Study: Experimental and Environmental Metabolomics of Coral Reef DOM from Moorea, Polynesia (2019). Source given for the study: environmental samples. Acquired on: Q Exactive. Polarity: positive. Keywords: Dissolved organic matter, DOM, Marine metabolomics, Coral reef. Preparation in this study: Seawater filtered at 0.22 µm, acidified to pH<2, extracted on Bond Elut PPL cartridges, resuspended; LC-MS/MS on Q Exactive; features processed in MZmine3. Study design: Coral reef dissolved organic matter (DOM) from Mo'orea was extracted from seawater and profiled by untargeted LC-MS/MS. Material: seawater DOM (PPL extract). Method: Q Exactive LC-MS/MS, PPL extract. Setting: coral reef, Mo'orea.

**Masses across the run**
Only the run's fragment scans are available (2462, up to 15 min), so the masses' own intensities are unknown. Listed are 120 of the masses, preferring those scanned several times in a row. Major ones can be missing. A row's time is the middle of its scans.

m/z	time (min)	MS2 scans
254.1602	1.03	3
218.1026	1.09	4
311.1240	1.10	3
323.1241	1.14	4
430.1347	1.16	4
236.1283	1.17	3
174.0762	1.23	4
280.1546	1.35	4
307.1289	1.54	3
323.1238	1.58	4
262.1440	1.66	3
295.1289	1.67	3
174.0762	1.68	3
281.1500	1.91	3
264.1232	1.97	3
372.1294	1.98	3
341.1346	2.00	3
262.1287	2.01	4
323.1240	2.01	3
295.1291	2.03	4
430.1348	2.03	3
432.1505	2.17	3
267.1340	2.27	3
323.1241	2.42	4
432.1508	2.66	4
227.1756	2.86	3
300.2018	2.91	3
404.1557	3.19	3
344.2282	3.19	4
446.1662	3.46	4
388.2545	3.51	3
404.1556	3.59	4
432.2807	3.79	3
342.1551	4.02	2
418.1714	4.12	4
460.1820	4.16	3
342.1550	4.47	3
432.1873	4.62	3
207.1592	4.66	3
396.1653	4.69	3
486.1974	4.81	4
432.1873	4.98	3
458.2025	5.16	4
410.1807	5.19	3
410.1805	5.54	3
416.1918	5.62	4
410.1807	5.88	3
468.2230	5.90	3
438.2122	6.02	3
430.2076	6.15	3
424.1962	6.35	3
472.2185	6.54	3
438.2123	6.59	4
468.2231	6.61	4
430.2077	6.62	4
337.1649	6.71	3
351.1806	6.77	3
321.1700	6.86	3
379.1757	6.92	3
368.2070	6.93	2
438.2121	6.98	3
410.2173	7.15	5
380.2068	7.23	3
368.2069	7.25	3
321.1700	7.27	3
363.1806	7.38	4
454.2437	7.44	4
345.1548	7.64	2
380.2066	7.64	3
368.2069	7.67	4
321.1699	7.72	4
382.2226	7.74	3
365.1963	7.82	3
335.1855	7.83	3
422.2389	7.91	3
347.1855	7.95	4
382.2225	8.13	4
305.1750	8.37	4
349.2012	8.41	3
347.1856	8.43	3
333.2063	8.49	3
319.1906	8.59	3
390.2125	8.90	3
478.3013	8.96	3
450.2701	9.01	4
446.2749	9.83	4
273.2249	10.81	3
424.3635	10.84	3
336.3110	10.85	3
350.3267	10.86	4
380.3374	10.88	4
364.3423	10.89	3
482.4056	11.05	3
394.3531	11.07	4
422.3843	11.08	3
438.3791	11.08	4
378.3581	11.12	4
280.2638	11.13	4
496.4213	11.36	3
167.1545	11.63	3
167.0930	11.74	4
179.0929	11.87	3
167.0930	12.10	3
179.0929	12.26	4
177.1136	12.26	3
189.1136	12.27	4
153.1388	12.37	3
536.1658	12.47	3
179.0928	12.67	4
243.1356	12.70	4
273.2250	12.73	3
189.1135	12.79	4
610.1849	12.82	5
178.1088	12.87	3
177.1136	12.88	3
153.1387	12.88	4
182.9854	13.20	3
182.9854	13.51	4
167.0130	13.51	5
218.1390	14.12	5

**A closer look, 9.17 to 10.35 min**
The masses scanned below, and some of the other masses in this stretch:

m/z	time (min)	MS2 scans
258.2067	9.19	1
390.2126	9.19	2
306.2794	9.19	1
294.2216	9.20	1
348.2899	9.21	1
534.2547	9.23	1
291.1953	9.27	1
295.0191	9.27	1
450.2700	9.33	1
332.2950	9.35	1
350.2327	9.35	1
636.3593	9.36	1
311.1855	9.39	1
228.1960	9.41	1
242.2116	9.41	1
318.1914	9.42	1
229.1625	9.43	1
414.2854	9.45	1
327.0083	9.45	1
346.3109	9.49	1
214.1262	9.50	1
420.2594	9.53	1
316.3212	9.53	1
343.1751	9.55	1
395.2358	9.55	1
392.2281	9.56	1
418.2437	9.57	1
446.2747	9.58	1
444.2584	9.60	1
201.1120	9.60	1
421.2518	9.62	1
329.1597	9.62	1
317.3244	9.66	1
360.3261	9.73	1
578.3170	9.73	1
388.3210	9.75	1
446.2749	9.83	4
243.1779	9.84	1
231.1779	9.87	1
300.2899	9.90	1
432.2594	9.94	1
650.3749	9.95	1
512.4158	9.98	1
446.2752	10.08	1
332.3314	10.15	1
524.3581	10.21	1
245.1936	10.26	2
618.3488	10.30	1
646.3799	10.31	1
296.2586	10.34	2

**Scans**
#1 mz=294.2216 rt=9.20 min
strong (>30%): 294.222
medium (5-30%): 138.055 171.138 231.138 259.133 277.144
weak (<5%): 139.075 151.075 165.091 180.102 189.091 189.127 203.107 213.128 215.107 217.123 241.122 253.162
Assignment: No formula scored well. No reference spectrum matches.

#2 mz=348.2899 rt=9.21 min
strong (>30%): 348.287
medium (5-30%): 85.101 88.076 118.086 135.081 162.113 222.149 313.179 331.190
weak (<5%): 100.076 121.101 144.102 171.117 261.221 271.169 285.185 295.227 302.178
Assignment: By mass alone: 144.102 C7H14NO2+, 135.081 C9H11O+, 121.101 C9H13+, 118.086 C5H12NO2+, 100.076 C5H10NO+, 88.076 C4H10NO+, 85.101 C6H13+. Candidate ion formulas, none certain: C22H38NO2+, score 0.45. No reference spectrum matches.

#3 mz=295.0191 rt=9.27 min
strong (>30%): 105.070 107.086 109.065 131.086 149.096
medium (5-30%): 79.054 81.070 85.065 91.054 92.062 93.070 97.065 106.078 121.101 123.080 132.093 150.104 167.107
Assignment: By mass alone: 93.070 C7H9+, 91.054 C7H7+, 85.065 C5H9O+, 81.070 C6H9+, 79.054 C6H7+. Often a marker: 91.054 (benzyl or tropylium); isomers are possible. No formula scored well. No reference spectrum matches.

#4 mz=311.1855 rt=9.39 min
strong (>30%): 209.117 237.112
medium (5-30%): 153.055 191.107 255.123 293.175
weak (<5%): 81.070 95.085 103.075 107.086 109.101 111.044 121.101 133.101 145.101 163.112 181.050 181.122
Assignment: C17H27O5+; most likely C17H26O5 as [M+H]+. No structure assigned.
Assigned peaks:
  293.175: C17H25O4+
  255.123: C13H19O5+
  237.112: C13H17O4+
  209.117: C12H17O3+
  191.107: C12H15O2+
  153.055: C8H9O3+
  111.044: C6H7O2+

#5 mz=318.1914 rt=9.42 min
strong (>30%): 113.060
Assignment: C15H28NO6+; most likely C15H24O6 as [M+NH4]+. No structure assigned. This scan alone may not settle the call.
Assigned peaks:
  113.060: C6H9O2+

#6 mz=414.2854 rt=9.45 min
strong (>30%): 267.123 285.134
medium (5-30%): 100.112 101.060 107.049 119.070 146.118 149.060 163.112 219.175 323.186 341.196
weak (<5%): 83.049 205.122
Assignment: Ion formula C22H40NO6+; adduct and structure open. Some main peaks are unassigned, so the spectrum may be mixed.

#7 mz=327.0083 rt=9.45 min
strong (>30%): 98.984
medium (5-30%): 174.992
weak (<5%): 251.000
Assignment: Tentative composition C9H19Cl3O4P+.
Structure candidates for C9H18Cl3O4P [M+H]+, most likely first:
  0.39 Tris(2-chloropropyl) phosphate, CC(Cl)COP(=O)(OCC(C)Cl)OCC(C)Cl
  0.17 Tris(1-chloro-2-propyl)phosphate, CC(CCl)OP(=O)(OC(C)CCl)OC(C)CCl
  0.06 bis(1-chloropropan-2-yl) 2-chloropropyl phosphate, CC(Cl)COP(=O)(OC(C)CCl)OC(C)CCl
  0.04 1-chloropropan-2-yl bis(2-chloropropyl) phosphate, CC(Cl)COP(=O)(OCC(C)Cl)OC(C)CCl
  0.04 Tris(3-chloropropyl) phosphate, O=P(OCCCCl)(OCCCCl)OCCCCl
  0.30 other

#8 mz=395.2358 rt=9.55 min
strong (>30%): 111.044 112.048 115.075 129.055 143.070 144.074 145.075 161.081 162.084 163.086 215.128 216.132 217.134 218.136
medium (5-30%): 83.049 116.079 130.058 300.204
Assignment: By mass alone: 161.081 C7H13O4+, 143.070 C7H11O3+, 129.055 C6H9O3+, 115.075 C6H11O2+, 111.044 C6H7O2+, 83.049 C5H7O+. No formula scored well. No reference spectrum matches.

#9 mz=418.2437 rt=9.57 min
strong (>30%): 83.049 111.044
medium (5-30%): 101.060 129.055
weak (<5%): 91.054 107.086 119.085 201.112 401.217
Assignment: Likely (AA-BD)2 cylic, O=C1CCCCC(=O)OCCCCOC(=O)CCCCC(=O)OCCCCO1 (C20H32O8, [M+NH4]+).
Structure candidates for C20H32O8 [M+NH4]+, most likely first:
  0.74 (AA-BD)2 cylic, O=C1CCCCC(=O)OCCCCOC(=O)CCCCC(=O)OCCCCO1
  0.26 other
Assigned peaks:
  129.055: C6H9O3+
  111.044: C6H7O2+
  101.060: C5H9O2+
  83.049: C5H7O+

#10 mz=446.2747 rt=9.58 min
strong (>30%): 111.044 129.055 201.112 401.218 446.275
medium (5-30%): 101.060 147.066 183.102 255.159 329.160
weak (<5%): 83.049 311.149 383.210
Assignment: Tentative composition C22H40NO8+.
Assigned peaks:
  446.275: C22H40NO8+ (precursor)
  401.218: C20H33O8+
  329.160: C16H25O7+
  255.159: C14H23O4+
  201.112: C10H17O4+
  183.102: C10H15O3+
  147.066: C6H11O4+
  129.055: C6H9O3+
  111.044: C6H7O2+
  101.060: C5H9O2+

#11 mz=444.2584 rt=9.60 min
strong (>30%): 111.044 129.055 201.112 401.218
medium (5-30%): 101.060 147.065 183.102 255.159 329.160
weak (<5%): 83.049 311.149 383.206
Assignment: Tentative composition C20H39NNaO8+. This ion alone may not settle the call.
Assigned peaks:
  255.159: C14H23O4+
  201.112: C10H17O4+
  183.102: C10H15O3+
  147.065: C6H11O4+
  129.055: C6H9O3+
  111.044: C6H7O2+
  101.060: C5H9O2+

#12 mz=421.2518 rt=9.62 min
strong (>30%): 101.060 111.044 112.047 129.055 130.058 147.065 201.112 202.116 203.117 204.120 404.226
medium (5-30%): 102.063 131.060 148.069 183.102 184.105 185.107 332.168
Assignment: Reads as magnesium adduct ion (MgC18H39NO8+).

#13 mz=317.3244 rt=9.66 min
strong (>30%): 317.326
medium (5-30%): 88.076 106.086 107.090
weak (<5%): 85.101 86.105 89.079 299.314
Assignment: Tentative composition C19H42NO2+. The selected precursor is its M+1 isotope peak.

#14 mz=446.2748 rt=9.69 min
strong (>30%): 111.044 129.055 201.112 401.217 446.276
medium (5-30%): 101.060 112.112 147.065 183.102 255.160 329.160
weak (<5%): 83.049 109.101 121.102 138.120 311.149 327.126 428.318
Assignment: Tentative composition C22H40NO8+.
Assigned peaks:
  446.276: C22H40NO8+ (precursor)
  401.217: C20H33O8+
  329.160: C16H25O7+
  255.160: C14H23O4+
  201.112: C10H17O4+
  183.102: C10H15O3+
  147.065: C6H11O4+
  129.055: C6H9O3+
  111.044: C6H7O2+
  101.060: C5H9O2+

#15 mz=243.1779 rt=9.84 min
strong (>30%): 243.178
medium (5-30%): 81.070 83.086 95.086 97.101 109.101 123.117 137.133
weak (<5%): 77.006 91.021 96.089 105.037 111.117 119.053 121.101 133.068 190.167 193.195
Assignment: C14H27OS+; most likely C14H26OS as [M+H]+. No structure assigned.
Assigned peaks:
  243.178: C14H27OS+ (precursor)
  193.195: C14H25+
  137.133: C10H17+
  133.068: C6H13OS+
  123.117: C9H15+
  121.101: C9H13+
  119.053: C5H11OS+
  111.117: C8H15+
  109.101: C8H13+
  105.037: C4H9OS+
  97.101: C7H13+
  95.086: C7H11+
  91.021: C3H7OS+
  83.086: C6H11+
  81.070: C6H9+
  77.006: C2H5OS+

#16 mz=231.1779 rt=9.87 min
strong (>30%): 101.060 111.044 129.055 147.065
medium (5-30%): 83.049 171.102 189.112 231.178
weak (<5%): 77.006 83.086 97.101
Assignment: Ion formula C13H27OS+; adduct and structure open. This scan alone may not settle the call. Some main peaks are unassigned, so the spectrum may be mixed.

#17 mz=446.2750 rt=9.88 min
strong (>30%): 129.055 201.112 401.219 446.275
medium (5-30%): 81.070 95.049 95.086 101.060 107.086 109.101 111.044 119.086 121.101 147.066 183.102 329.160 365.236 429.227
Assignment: C22H40NO8+; most likely C22H36O8 as [M+NH4]+. No structure assigned.
Assigned peaks:
  446.275: C22H40NO8+ (precursor)
  329.160: C16H25O7+
  201.112: C10H17O4+
  183.102: C10H15O3+
  147.066: C6H11O4+
  129.055: C6H9O3+
  121.101: C9H13+
  119.086: C9H11+
  111.044: C6H7O2+
  109.101: C8H13+
  107.086: C8H11+
  101.060: C5H9O2+
  95.086: C7H11+
  95.049: C6H7O+
  81.070: C6H9+

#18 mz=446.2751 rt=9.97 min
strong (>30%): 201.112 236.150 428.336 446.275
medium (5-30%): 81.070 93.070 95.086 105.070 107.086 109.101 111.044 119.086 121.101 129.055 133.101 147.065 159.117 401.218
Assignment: Tentative composition C22H40NO8+. This scan alone may not settle the call.
Assigned peaks:
  446.275: C22H40NO8+ (precursor)
  401.218: C20H33O8+
  236.150: C10H22NO5+
  201.112: C10H17O4+
  159.117: C12H15+
  147.065: C6H11O4+
  133.101: C10H13+
  129.055: C6H9O3+
  121.101: C9H13+
  119.086: C9H11+
  111.044: C6H7O2+
  109.101: C8H13+
  107.086: C8H11+
  105.070: C8H9+
  95.086: C7H11+
  93.070: C7H9+
  81.070: C6H9+

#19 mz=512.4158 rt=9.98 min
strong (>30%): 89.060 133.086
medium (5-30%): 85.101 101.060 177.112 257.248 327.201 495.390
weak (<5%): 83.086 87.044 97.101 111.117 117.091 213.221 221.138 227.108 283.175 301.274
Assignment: Tentatively Dodecylheptaglycol, CCCCCCCCCCCCOCCOCCOCCOCCOCCOCCOCCO or a related isomer (C26H54O8, [M+NH4]+). Class: Organooxygen compounds.
Assigned peaks:
  495.390: C26H55O8+
  327.201: C14H31O8+
  257.248: C16H33O2+
  177.112: C8H17O4+
  133.086: C6H13O3+
  117.091: C6H13O2+
  101.060: C5H9O2+
  97.101: C7H13+
  89.060: C4H9O2+
  87.044: C4H7O2+
  85.101: C6H13+

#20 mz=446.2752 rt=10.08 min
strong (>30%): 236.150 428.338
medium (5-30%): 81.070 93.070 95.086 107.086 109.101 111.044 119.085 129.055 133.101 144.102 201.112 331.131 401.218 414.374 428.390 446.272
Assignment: Ion formula C22H40NO8+; adduct and structure open. This scan alone may not settle the call.
Assigned peaks:
  446.272: C22H40NO8+ (precursor)
  401.218: C20H33O8+
  236.150: C10H22NO5+
  201.112: C10H17O4+
  133.101: C10H13+
  129.055: C6H9O3+
  119.085: C9H11+
  111.044: C6H7O2+
  109.101: C8H13+
  107.086: C8H11+
  95.086: C7H11+
  93.070: C7H9+
  81.070: C6H9+

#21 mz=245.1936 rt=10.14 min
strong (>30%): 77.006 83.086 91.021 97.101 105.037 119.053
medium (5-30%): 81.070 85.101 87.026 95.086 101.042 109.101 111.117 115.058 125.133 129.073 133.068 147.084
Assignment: Candidate ion formulas, none certain: C14H29OS+, score 0.67. The first would be C14H28OS as [M+H]+. Assuming C14H29OS+: assigned product ions: 147.084 C7H15OS+, 133.068 C6H13OS+, 129.073 C7H13S+, 125.133 C9H17+, 119.053 C5H11OS+, 115.058 C6H11S+, 111.117 C8H15+, 109.101 C8H13+, 105.037 C4H9OS+, 101.042 C5H9S+, 97.101 C7H13+, 95.086 C7H11+, 91.021 C3H7OS+, 87.026 C4H7S+, 85.101 C6H13+, 83.086 C6H11+, 81.070 C6H9+, 77.006 C2H5OS+. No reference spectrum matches. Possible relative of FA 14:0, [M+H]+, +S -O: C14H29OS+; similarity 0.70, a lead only.

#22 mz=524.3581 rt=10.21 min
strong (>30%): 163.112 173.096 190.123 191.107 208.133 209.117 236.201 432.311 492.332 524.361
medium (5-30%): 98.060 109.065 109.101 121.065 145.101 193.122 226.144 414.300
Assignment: C29H50NO7+; most likely C29H49NO7 as [M+H]+. No structure assigned.
Assigned peaks:
  524.361: C29H50NO7+ (precursor)
  492.332: C28H46NO6+
  432.311: C26H42NO4+
  414.300: C26H40NO3+
  236.201: C15H26NO+
  226.144: C12H20NO3+
  209.117: C12H17O3+
  208.133: C12H18NO2+
  193.122: C12H17O2+
  191.107: C12H15O2+
  190.123: C12H16NO+
  173.096: C12H13O+
  163.112: C11H15O+
  145.101: C11H13+
  121.065: C8H9O+
  109.101: C8H13+
  109.065: C7H9O+
  98.060: C5H8NO+

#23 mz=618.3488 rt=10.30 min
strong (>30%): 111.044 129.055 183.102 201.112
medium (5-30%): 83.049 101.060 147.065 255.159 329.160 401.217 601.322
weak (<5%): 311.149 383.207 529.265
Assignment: Likely (AA-BD)3 cyclic, O=C1CCCCC(=O)OCCCCOC(=O)CCCCC(=O)OCCCCOC(=O)CCCCC(=O)OCCCCO1 (C30H48O12, [M+NH4]+). Class: Carboxylic acids and derivatives.
Structure candidates for C30H48O12 [M+NH4]+, most likely first:
  0.82 (AA-BD)3 cyclic, O=C1CCCCC(=O)OCCCCOC(=O)CCCCC(=O)OCCCCOC(=O)CCCCC(=O)OCCCCO1
  0.18 other
Assigned peaks:
  601.322: C30H49O12+
  529.265: C26H41O11+
  401.217: C20H33O8+
  383.207: C20H31O7+
  329.160: C16H25O7+
  255.159: C14H23O4+
  201.112: C10H17O4+
  183.102: C10H15O3+
  147.065: C6H11O4+
  129.055: C6H9O3+
  111.044: C6H7O2+
  101.060: C5H9O2+
  83.049: C5H7O+

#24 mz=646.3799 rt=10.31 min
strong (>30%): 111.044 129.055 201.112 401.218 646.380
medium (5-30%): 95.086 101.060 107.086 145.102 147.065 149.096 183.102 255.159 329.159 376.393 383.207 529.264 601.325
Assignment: C32H56NO12+; most likely C32H52O12 as [M+NH4]+. No structure assigned.
Assigned peaks:
  646.380: C32H56NO12+ (precursor)
  529.264: C26H41O11+
  401.218: C20H33O8+
  383.207: C20H31O7+
  329.159: C16H25O7+
  255.159: C14H23O4+
  201.112: C10H17O4+
  183.102: C10H15O3+
  149.096: C10H13O+
  147.065: C6H11O4+
  145.102: C11H13+
  129.055: C6H9O3+
  111.044: C6H7O2+
  107.086: C8H11+
  101.060: C5H9O2+
  95.086: C7H11+

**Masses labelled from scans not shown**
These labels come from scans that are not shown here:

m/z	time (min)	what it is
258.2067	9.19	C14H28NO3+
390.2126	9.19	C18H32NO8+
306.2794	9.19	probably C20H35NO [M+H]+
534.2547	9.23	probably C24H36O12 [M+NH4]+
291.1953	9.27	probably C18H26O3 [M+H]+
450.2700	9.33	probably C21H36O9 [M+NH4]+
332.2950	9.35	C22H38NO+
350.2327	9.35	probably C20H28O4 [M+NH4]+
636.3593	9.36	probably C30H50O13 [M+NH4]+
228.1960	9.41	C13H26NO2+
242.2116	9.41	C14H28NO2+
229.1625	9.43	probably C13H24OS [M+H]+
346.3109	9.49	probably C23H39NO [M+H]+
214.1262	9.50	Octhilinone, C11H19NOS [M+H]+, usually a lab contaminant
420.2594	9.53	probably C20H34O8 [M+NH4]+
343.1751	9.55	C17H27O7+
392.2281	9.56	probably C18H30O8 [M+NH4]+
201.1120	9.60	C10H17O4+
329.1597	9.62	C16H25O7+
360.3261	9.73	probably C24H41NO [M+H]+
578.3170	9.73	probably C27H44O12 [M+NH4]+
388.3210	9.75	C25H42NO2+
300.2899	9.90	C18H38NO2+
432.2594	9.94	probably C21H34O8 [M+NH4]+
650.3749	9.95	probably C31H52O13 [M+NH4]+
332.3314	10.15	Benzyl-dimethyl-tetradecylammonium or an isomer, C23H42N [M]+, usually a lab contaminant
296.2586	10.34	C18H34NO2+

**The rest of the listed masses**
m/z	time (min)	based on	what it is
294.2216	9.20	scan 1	not assigned
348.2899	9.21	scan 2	not assigned
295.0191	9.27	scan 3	not assigned
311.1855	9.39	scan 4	probably C17H26O5 [M+H]+
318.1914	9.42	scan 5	probably C15H24O6 [M+NH4]+
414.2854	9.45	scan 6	probably C22H40NO6+ (the spectrum may be mixed)
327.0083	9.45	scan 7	tentatively C9H19Cl3O4P+
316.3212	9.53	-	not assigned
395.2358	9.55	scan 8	not assigned
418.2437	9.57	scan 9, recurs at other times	likely (AA-BD)2 cylic, C20H32O8 [M+NH4]+, usually a lab contaminant (perhaps background, or a peak's tail)
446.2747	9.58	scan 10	tentatively C22H40NO8+
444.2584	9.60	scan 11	tentatively C20H39NNaO8+
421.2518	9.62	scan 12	probably a magnesium adduct ion
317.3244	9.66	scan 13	perhaps an isotope peak of C19H42NO2+
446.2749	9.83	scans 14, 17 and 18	probably C22H36O8 [M+NH4]+
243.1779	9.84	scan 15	probably C14H26OS [M+H]+
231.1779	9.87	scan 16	probably C13H27OS+ (the spectrum may be mixed)
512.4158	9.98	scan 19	tentatively Dodecylheptaglycol or an isomer, C26H54O8 [M+NH4]+, usually a lab contaminant
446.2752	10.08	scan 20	probably C22H40NO8+
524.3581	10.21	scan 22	probably C29H49NO7 [M+H]+
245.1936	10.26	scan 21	not assigned
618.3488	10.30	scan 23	likely (AA-BD)3 cyclic, C30H48O12 [M+NH4]+, usually a lab contaminant
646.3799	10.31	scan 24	probably C32H52O12 [M+NH4]+